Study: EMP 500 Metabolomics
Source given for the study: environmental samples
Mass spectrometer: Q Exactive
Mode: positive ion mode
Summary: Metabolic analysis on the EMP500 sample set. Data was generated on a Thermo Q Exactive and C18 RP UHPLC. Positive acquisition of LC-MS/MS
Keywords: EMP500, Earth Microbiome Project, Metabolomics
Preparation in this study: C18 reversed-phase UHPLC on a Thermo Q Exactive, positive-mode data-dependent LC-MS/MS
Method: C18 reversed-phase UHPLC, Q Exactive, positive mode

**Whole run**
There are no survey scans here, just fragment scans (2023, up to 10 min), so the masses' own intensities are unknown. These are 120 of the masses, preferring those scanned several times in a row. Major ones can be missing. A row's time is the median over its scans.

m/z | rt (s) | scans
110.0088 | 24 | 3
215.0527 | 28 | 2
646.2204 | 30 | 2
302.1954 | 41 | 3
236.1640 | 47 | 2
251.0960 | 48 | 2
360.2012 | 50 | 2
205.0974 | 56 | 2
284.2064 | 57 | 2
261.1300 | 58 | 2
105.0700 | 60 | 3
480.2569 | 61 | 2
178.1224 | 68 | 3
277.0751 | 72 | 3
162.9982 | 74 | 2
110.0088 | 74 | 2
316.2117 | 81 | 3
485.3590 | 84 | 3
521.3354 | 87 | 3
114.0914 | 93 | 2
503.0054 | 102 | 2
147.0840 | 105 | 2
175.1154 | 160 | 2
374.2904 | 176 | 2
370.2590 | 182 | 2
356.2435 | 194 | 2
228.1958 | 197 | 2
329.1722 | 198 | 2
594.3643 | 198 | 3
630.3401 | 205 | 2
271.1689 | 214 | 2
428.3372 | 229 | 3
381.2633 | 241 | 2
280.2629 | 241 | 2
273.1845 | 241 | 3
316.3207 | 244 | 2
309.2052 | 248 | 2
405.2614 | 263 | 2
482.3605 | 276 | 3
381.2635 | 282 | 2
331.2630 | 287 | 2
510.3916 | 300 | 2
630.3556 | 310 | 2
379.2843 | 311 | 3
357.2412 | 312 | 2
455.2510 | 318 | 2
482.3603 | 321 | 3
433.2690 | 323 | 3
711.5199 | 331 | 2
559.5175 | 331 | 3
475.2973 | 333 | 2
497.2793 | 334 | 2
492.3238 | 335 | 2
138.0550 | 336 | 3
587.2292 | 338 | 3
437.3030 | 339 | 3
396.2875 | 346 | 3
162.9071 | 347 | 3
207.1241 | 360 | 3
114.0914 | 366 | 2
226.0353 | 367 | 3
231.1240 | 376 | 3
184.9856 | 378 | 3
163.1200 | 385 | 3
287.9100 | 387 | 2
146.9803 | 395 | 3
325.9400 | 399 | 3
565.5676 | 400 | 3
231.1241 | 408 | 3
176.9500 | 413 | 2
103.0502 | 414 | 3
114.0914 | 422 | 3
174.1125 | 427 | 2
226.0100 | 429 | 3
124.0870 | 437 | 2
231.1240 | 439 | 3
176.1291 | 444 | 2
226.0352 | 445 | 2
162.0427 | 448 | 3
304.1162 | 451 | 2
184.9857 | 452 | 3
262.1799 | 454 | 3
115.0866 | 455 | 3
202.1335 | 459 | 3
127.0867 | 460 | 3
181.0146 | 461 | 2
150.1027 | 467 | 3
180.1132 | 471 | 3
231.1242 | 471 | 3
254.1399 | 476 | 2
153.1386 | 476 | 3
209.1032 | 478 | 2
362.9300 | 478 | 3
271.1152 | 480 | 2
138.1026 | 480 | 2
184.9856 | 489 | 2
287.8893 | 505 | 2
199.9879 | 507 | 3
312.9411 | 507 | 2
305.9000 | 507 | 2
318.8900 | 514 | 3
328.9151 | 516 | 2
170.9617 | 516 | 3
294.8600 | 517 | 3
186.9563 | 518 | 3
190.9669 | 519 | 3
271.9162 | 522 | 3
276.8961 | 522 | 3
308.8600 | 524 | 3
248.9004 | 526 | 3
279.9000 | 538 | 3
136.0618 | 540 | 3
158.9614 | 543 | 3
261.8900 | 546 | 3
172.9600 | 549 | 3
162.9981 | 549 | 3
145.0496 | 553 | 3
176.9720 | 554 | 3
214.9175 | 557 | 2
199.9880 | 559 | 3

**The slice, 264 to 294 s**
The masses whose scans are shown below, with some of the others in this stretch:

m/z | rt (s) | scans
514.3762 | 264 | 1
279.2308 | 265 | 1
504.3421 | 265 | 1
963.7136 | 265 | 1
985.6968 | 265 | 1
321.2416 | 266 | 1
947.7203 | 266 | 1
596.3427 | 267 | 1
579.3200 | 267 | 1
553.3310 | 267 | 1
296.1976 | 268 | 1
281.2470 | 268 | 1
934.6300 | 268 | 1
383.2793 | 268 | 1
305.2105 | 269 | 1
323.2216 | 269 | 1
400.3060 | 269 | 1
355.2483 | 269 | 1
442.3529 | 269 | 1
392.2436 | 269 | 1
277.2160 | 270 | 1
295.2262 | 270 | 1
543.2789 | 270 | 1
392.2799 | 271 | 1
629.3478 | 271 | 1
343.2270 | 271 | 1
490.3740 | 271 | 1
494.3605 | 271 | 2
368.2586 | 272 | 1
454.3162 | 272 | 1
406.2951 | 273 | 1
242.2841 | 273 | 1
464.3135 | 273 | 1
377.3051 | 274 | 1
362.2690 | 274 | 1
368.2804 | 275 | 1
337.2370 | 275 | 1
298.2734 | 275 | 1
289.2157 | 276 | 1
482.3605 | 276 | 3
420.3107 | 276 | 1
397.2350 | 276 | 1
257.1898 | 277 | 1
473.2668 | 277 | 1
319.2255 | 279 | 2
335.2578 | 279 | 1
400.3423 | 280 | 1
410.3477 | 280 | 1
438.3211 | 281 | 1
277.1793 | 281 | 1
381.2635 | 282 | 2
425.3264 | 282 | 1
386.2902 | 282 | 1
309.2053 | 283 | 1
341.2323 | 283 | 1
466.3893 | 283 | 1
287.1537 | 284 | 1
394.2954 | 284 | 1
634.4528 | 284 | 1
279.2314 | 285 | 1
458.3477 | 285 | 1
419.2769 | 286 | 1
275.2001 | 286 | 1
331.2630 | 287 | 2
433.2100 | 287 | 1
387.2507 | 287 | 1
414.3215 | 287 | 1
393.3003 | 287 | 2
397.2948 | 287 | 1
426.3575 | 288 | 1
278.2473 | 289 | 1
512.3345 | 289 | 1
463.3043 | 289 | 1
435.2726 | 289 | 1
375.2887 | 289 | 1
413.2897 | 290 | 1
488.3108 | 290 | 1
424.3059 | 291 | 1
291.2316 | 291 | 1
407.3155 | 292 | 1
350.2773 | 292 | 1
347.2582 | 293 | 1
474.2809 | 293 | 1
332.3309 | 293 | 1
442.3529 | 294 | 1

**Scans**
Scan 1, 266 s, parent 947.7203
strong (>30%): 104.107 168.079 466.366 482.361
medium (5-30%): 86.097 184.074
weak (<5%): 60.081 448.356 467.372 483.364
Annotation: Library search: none. Formula: undetermined. Small ions: 104.107 C5H14NO+, 86.097 C5H12N+. Commonly read as 104.107 (choline), though other structures fit.

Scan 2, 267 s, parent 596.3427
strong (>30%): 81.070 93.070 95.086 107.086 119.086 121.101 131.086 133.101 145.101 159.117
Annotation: C31H50NO10+; most likely C31H46O10 as [M+NH4]+. No structure assigned. (p = 0.90)

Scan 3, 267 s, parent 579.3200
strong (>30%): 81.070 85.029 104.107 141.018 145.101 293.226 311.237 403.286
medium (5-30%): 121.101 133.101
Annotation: Assigned product ions: 403.286 C25H39O4+, 311.237 C22H31O+, 293.226 C22H29+, 145.101 C11H13+, 141.018 C6H5O4+, 85.029 C4H5O2+. Tentative composition C31H47O10+. (p = 0.70)

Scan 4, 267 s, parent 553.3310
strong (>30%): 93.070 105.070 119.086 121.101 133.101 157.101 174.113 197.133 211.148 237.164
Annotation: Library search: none. Formula: undetermined. Small ions: 174.113 C8H16NO3+, 157.101 C12H13+, 133.101 C10H13+, 121.101 C9H13+, 93.070 C7H9+.

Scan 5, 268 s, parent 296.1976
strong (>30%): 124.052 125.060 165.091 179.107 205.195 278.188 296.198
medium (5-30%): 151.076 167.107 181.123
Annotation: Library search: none. Formula: undetermined. Losses from the precursor: H2O to 278.188. Small ions: 125.060 C7H9O2+.

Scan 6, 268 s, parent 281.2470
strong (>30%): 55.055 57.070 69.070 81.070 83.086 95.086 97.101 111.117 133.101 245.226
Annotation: Assigned ions: 97.101 C7H13+, 83.086 C6H11+, 69.070 C5H9+. Ion formula C18H33O2+; adduct and structure open. (p = 1.00) Class: Fatty Acyls.

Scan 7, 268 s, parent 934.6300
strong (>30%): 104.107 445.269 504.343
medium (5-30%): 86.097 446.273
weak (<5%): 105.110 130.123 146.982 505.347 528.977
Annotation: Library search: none. Formula: undetermined. Small ions: 104.107 C5H14NO+, 86.097 C5H12N+. Commonly read as 104.107 (choline), 86.097 (leucine or isoleucine immonium), though other structures fit.

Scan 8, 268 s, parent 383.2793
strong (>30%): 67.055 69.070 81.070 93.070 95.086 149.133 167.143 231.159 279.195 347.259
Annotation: Ion formula C22H39O5+; adduct and structure open. (p = 0.99)

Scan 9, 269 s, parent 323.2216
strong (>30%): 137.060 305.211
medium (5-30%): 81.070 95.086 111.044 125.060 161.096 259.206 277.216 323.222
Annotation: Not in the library, but it fragments like 5-(1,2,4a,5-tetramethyl-7-oxo-3,4,8,8a-tetrahydro-2H-naphthalen-1-yl)-3-methylpentanoic acid (CC1=CC(=O)CC2C1(C)CCC(C)C2(C)CCC(C)CC(=O)O) offset by +1.9793 = +O -CH2. (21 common, 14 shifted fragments) Likely C19H30O4, observed as [M+H]+. The formula is firmer than the structure.

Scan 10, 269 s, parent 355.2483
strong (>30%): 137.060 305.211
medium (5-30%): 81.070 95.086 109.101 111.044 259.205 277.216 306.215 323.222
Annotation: C20H35O5+; most likely C20H34O5 as [M+H]+. No structure assigned. (p = 0.94)

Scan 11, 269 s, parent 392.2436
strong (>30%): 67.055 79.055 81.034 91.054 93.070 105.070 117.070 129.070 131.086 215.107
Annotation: Ion formula C22H34NO5+; adduct and structure open. (p = 1.00)

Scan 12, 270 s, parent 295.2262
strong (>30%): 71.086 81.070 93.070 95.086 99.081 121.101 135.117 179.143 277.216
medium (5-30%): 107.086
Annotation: Fragment formulas: 179.143 C12H19O+, 135.117 C10H15+, 93.070 C7H9+, 71.086 C5H11+. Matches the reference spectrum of FA 18:3;O: C18H30O3, ion [M+H]+. Only the carbons, unsaturation and extra oxygens of the chain are known.

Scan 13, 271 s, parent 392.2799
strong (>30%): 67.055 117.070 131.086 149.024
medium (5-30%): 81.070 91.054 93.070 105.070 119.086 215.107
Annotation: Ion formula C23H38NO4+; adduct and structure open. (p = 0.98)

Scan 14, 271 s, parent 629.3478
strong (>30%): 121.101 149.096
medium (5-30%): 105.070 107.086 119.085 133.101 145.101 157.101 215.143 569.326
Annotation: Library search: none. Ranked ion formulas (unconfirmed): C39H49O7+, score 0.46. Losses from the precursor: C2H4O2 to 569.326. Small ions: 149.096 C10H13O+, 121.101 C9H13+, 119.085 C9H11+, 107.086 C8H11+, 105.070 C8H9+.

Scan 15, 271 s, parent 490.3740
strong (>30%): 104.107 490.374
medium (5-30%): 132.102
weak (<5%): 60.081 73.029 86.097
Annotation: Ion formula C26H52NO7+; adduct and structure open. (p = 0.99)

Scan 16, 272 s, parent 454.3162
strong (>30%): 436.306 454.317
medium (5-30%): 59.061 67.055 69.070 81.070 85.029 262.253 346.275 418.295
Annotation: Peaks explained: 436.306 C25H42NO5+, 346.275 C22H36NO2+. Ion formula C25H44NO6+; adduct and structure open. (p = 0.92)

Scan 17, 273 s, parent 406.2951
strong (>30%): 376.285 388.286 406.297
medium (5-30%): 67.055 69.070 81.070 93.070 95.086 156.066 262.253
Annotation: Assigned ions: 388.286 C24H38NO3+, 376.285 C23H38NO3+, 81.070 C6H9+. Ion formula C24H40NO4+; adduct and structure open. (p = 0.94)

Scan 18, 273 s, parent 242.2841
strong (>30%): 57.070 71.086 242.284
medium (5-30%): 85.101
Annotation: Fragment formulas: 85.101 C6H13+, 71.086 C5H11+, 57.070 C4H9+. Ion formula C16H36N+; adduct and structure open. (p = 1.00) Class: Organonitrogen compounds.

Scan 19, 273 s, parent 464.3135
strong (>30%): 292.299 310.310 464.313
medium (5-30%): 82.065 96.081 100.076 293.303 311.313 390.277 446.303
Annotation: Tentative: LPE O-18:2 (C23H46NO6P, [M+H]+). Compound class: ether lysophosphatidylethanolamine.

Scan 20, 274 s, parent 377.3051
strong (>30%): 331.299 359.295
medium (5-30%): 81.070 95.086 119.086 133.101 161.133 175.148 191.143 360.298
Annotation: C24H41O3+; most likely C24H40O3 as [M+H]+. No structure assigned. (p = 0.71).
Possible structures for C24H40O3 [M+H]+ (probability):
CCCCCc1oc(C=CCCCCCCCCCCC(=O)O)c(C)c1C (in silico) (0.12)
other (0.88)

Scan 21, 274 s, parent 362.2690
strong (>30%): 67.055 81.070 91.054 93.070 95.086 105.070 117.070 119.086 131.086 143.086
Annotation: Fragments: 143.086 C11H11+, 117.070 C9H9+. Ion formula C22H36NO3+; adduct and structure open. (p = 1.00)

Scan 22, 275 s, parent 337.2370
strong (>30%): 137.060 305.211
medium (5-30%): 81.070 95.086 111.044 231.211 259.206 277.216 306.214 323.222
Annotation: Fragment formulas: 323.222 C19H31O4+, 305.211 C19H29O3+, 277.216 C18H29O2+, 259.206 C18H27O+, 137.060 C8H9O2+, 111.044 C6H7O2+. C20H33O4+; most likely C20H32O4 as [M+H]+. No structure assigned. (p = 0.90)

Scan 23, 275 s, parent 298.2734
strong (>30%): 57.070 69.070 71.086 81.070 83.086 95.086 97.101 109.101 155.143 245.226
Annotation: Fragment formulas: 109.101 C8H13+, 95.086 C7H11+, 81.070 C6H9+, 71.086 C5H11+. Ion formula C18H36NO2+; adduct and structure open. (p = 1.00) Class: Fatty Acyls.

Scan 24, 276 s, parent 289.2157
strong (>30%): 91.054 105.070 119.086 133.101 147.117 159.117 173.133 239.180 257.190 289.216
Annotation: Assigned ions: 133.101 C10H13+, 91.054 C7H7+. Ion formula C19H29O2+; adduct and structure open. (p = 1.00)

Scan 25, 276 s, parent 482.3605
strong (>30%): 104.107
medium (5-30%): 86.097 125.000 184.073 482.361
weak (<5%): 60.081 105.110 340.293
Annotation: Assigned product ions: 184.073 C5H15NO4P+, 104.107 C5H14NO+, 86.097 C5H12N+. Lipid LPC O-16:0 (C24H52NO6P, [M+H]+), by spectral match.

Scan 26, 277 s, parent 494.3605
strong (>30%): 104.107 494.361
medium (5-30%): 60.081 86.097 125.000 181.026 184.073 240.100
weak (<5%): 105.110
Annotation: Assigned ions: 104.107 C5H14NO+, 86.097 C5H12N+. [M+H]+ of LPC O-17:1, C25H52NO6P. (p = 0.98)

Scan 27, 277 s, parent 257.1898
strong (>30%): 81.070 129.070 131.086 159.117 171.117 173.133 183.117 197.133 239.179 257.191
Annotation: Ion formula C18H25O+; adduct and structure open. (p = 1.00)

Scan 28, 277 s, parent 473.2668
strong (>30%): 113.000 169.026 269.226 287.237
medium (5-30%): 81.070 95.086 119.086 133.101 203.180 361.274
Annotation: C24H42O7P+; most likely C24H41O7P as [M+H]+. No structure assigned. (p = 0.96). Class: Glycerophospholipids.
Possible structures for C24H41O7P [M+H]+ (probability):
CCCCCC=CCC=CCC=CCC=CCCCC(=O)OCC(O)COP(=O)(O)OC (in silico) (0.14)
CCCCCC=CCC=CCC=CCC=CCCCC(=O)OC(CO)COP(=O)(O)OC (in silico) (0.08)
other (0.78)

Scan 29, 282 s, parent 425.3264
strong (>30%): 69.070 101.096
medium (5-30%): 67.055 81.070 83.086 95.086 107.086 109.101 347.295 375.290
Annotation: Peaks explained: 375.290 C24H39O3+, 347.295 C23H39O2+, 101.096 C6H13O+, 69.070 C5H9+. Ion formula C25H45O5+; adduct and structure open. (p = 0.95)

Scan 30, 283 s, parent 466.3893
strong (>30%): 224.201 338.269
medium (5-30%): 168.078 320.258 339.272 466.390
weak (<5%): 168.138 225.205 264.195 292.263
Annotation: Fragments: 338.269 C20H36NO3+, 224.201 C14H26NO+. Tentative composition C28H52NO4+. (p = 0.80)

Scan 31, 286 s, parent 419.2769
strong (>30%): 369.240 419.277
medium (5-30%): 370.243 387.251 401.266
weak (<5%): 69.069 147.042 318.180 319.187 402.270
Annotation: Fragments: 401.266 C23H38NaO4+, 387.251 C22H36NaO4+. C23H40NaO5+; most likely C23H40O5 as [M+Na]+. No structure assigned. (p = 0.93).
Possible structures for C23H40O5 [M+Na]+ (probability):
CCCCCCCCC(C)C(O)=CC(C)CCC=C(C(=O)OC)C(O)C(C)=O (0.25)
CCCCC(C)CC(O)C=CC1C(O)CC(=O)C1CCCCCCC(=O)OC (0.05)
CCCCC(C)(O)CC=CC1CCC(=O)C1CCCCCCC(=O)C(O)OC (0.04)
other (0.66)

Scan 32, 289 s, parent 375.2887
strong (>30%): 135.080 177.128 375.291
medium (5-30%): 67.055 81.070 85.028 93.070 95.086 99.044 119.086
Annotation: Fragment formulas: 177.128 C12H17O+, 135.080 C9H11O+, 119.086 C9H11+, 85.028 C4H5O2+. Ion formula C24H39O3+; adduct and structure open. (p = 0.96)

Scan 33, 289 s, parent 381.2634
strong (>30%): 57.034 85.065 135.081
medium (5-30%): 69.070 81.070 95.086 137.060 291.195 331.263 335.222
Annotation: Ion formula C22H37O5+; adduct and structure open. (p = 0.98)

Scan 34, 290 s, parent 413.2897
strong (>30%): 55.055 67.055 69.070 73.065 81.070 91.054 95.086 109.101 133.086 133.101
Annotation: Assigned product ions: 133.101 C10H13+, 55.055 C4H7+. Ion formula C23H41O6+; adduct and structure open. (p = 0.99)

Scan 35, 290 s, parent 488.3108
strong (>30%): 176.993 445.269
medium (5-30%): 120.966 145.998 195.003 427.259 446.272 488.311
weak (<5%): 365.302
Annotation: Fragments: 445.269 C21H43NaO6P+, 176.993 C3H7NaO5P+. Probably LPE O-18:1, C23H48NO6P, as [M+Na]+. (p = 0.72)

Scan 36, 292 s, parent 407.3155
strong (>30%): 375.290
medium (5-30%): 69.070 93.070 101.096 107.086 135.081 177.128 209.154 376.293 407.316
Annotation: Ion formula C25H43O4+; adduct and structure open. (p = 0.92)

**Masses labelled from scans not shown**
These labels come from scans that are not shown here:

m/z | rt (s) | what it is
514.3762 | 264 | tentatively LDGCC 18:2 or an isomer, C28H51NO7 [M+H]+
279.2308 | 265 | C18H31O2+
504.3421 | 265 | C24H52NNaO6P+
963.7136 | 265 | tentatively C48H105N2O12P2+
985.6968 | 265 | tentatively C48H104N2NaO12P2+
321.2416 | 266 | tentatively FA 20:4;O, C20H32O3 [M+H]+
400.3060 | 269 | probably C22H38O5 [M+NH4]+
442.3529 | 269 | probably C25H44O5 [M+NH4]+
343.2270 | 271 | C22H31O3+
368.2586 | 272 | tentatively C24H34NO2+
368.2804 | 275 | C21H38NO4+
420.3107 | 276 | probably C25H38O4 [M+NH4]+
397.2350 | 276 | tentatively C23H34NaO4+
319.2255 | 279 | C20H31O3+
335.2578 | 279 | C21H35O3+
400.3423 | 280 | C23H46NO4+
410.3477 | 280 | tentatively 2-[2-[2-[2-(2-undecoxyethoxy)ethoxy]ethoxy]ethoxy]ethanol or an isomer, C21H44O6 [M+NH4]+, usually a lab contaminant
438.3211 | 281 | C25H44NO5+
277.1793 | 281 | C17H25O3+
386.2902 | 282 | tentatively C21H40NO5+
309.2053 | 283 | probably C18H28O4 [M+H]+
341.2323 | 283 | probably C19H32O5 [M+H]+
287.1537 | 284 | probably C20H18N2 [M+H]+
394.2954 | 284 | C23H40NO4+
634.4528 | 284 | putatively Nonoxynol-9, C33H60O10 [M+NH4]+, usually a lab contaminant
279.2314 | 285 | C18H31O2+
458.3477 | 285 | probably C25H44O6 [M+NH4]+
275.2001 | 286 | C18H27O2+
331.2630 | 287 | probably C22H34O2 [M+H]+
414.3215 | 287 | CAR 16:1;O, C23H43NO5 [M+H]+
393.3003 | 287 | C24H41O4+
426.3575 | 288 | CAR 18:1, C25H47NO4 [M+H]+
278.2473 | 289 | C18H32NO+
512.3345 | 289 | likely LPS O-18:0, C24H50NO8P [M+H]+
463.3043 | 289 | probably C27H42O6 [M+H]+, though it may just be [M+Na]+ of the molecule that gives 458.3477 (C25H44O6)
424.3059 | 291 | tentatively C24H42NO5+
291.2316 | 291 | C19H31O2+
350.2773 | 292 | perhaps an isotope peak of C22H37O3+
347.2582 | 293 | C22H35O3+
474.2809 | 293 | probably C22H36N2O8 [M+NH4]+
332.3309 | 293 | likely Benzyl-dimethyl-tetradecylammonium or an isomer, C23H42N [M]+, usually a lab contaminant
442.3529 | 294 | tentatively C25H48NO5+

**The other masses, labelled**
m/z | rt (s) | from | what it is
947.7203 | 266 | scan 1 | unknown
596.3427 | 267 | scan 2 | probably C31H46O10 [M+NH4]+
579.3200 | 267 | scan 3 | tentatively C31H47O10+
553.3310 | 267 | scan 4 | unknown
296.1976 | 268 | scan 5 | unknown
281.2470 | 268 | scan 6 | C18H33O2+
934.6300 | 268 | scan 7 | unknown
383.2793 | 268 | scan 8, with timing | probably [M+H]+ of the molecule that gives 400.3060 (C22H38O5)
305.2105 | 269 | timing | probably [M+H-H2O]+ of the molecule that gives 323.2216 (C19H30O4)
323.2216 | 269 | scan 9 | probably C19H30O4 [M+H]+
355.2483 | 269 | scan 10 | probably C20H34O5 [M+H]+
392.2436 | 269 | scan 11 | C22H34NO5+
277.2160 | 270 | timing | probably [M+H-H2O]+ of the molecule that gives 295.2262 (putatively FA 18:3;O)
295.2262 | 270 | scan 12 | putatively FA 18:3;O, C18H30O3 [M+H]+
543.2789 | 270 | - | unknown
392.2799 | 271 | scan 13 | C23H38NO4+
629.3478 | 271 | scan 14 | unknown
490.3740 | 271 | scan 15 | C26H52NO7+
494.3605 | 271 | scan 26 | LPC O-17:1, C25H52NO6P [M+H]+
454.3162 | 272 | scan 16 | C25H44NO6+
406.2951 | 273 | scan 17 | C24H40NO4+
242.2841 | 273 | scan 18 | C16H36N+
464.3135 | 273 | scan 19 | tentatively LPE O-18:2 or an isomer, C23H46NO6P [M+H]+
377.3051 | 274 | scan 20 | probably C24H40O3 [M+H]+
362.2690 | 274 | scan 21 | C22H36NO3+
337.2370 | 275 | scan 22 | probably C20H32O4 [M+H]+
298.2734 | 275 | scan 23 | C18H36NO2+
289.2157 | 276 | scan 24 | C19H29O2+
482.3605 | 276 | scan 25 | putatively LPC O-16:0, C24H52NO6P [M+H]+
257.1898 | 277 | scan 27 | C18H25O+
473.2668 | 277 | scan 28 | probably C24H41O7P [M+H]+
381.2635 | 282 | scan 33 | C22H37O5+
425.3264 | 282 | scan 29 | C25H45O5+
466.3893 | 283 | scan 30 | tentatively C28H52NO4+
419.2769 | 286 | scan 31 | probably C23H40O5 [M+Na]+
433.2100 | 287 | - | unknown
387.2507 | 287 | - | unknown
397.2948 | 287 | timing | probably [M+H-NH3]+ of the molecule that gives 414.3215 (CAR 16:1;O)
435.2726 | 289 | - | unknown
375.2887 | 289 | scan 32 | C24H39O3+
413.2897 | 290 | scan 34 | C23H41O6+
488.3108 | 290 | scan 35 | likely LPE O-18:1, C23H48NO6P [M+Na]+
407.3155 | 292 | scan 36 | C25H43O4+

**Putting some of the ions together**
- At 269 s, 2 masses probably come from one molecule, C19H30O4: 323.2216 [M+H]+ and 305.2105 [M+H-H2O]+.
- At 269 s, 2 masses probably come from one molecule, C22H38O5: 400.3060 [M+NH4]+ and 383.2793 [M+H]+.
- At 270 s, 2 masses probably come from one molecule, putatively FA 18:3;O (C18H30O3): 295.2262 [M+H]+ and 277.2160 [M+H-H2O]+.
- At 287 s, 2 masses probably come from one molecule, CAR 16:1;O (C23H43NO5): 414.3215 [M+H]+ and 397.2948 [M+H-NH3]+.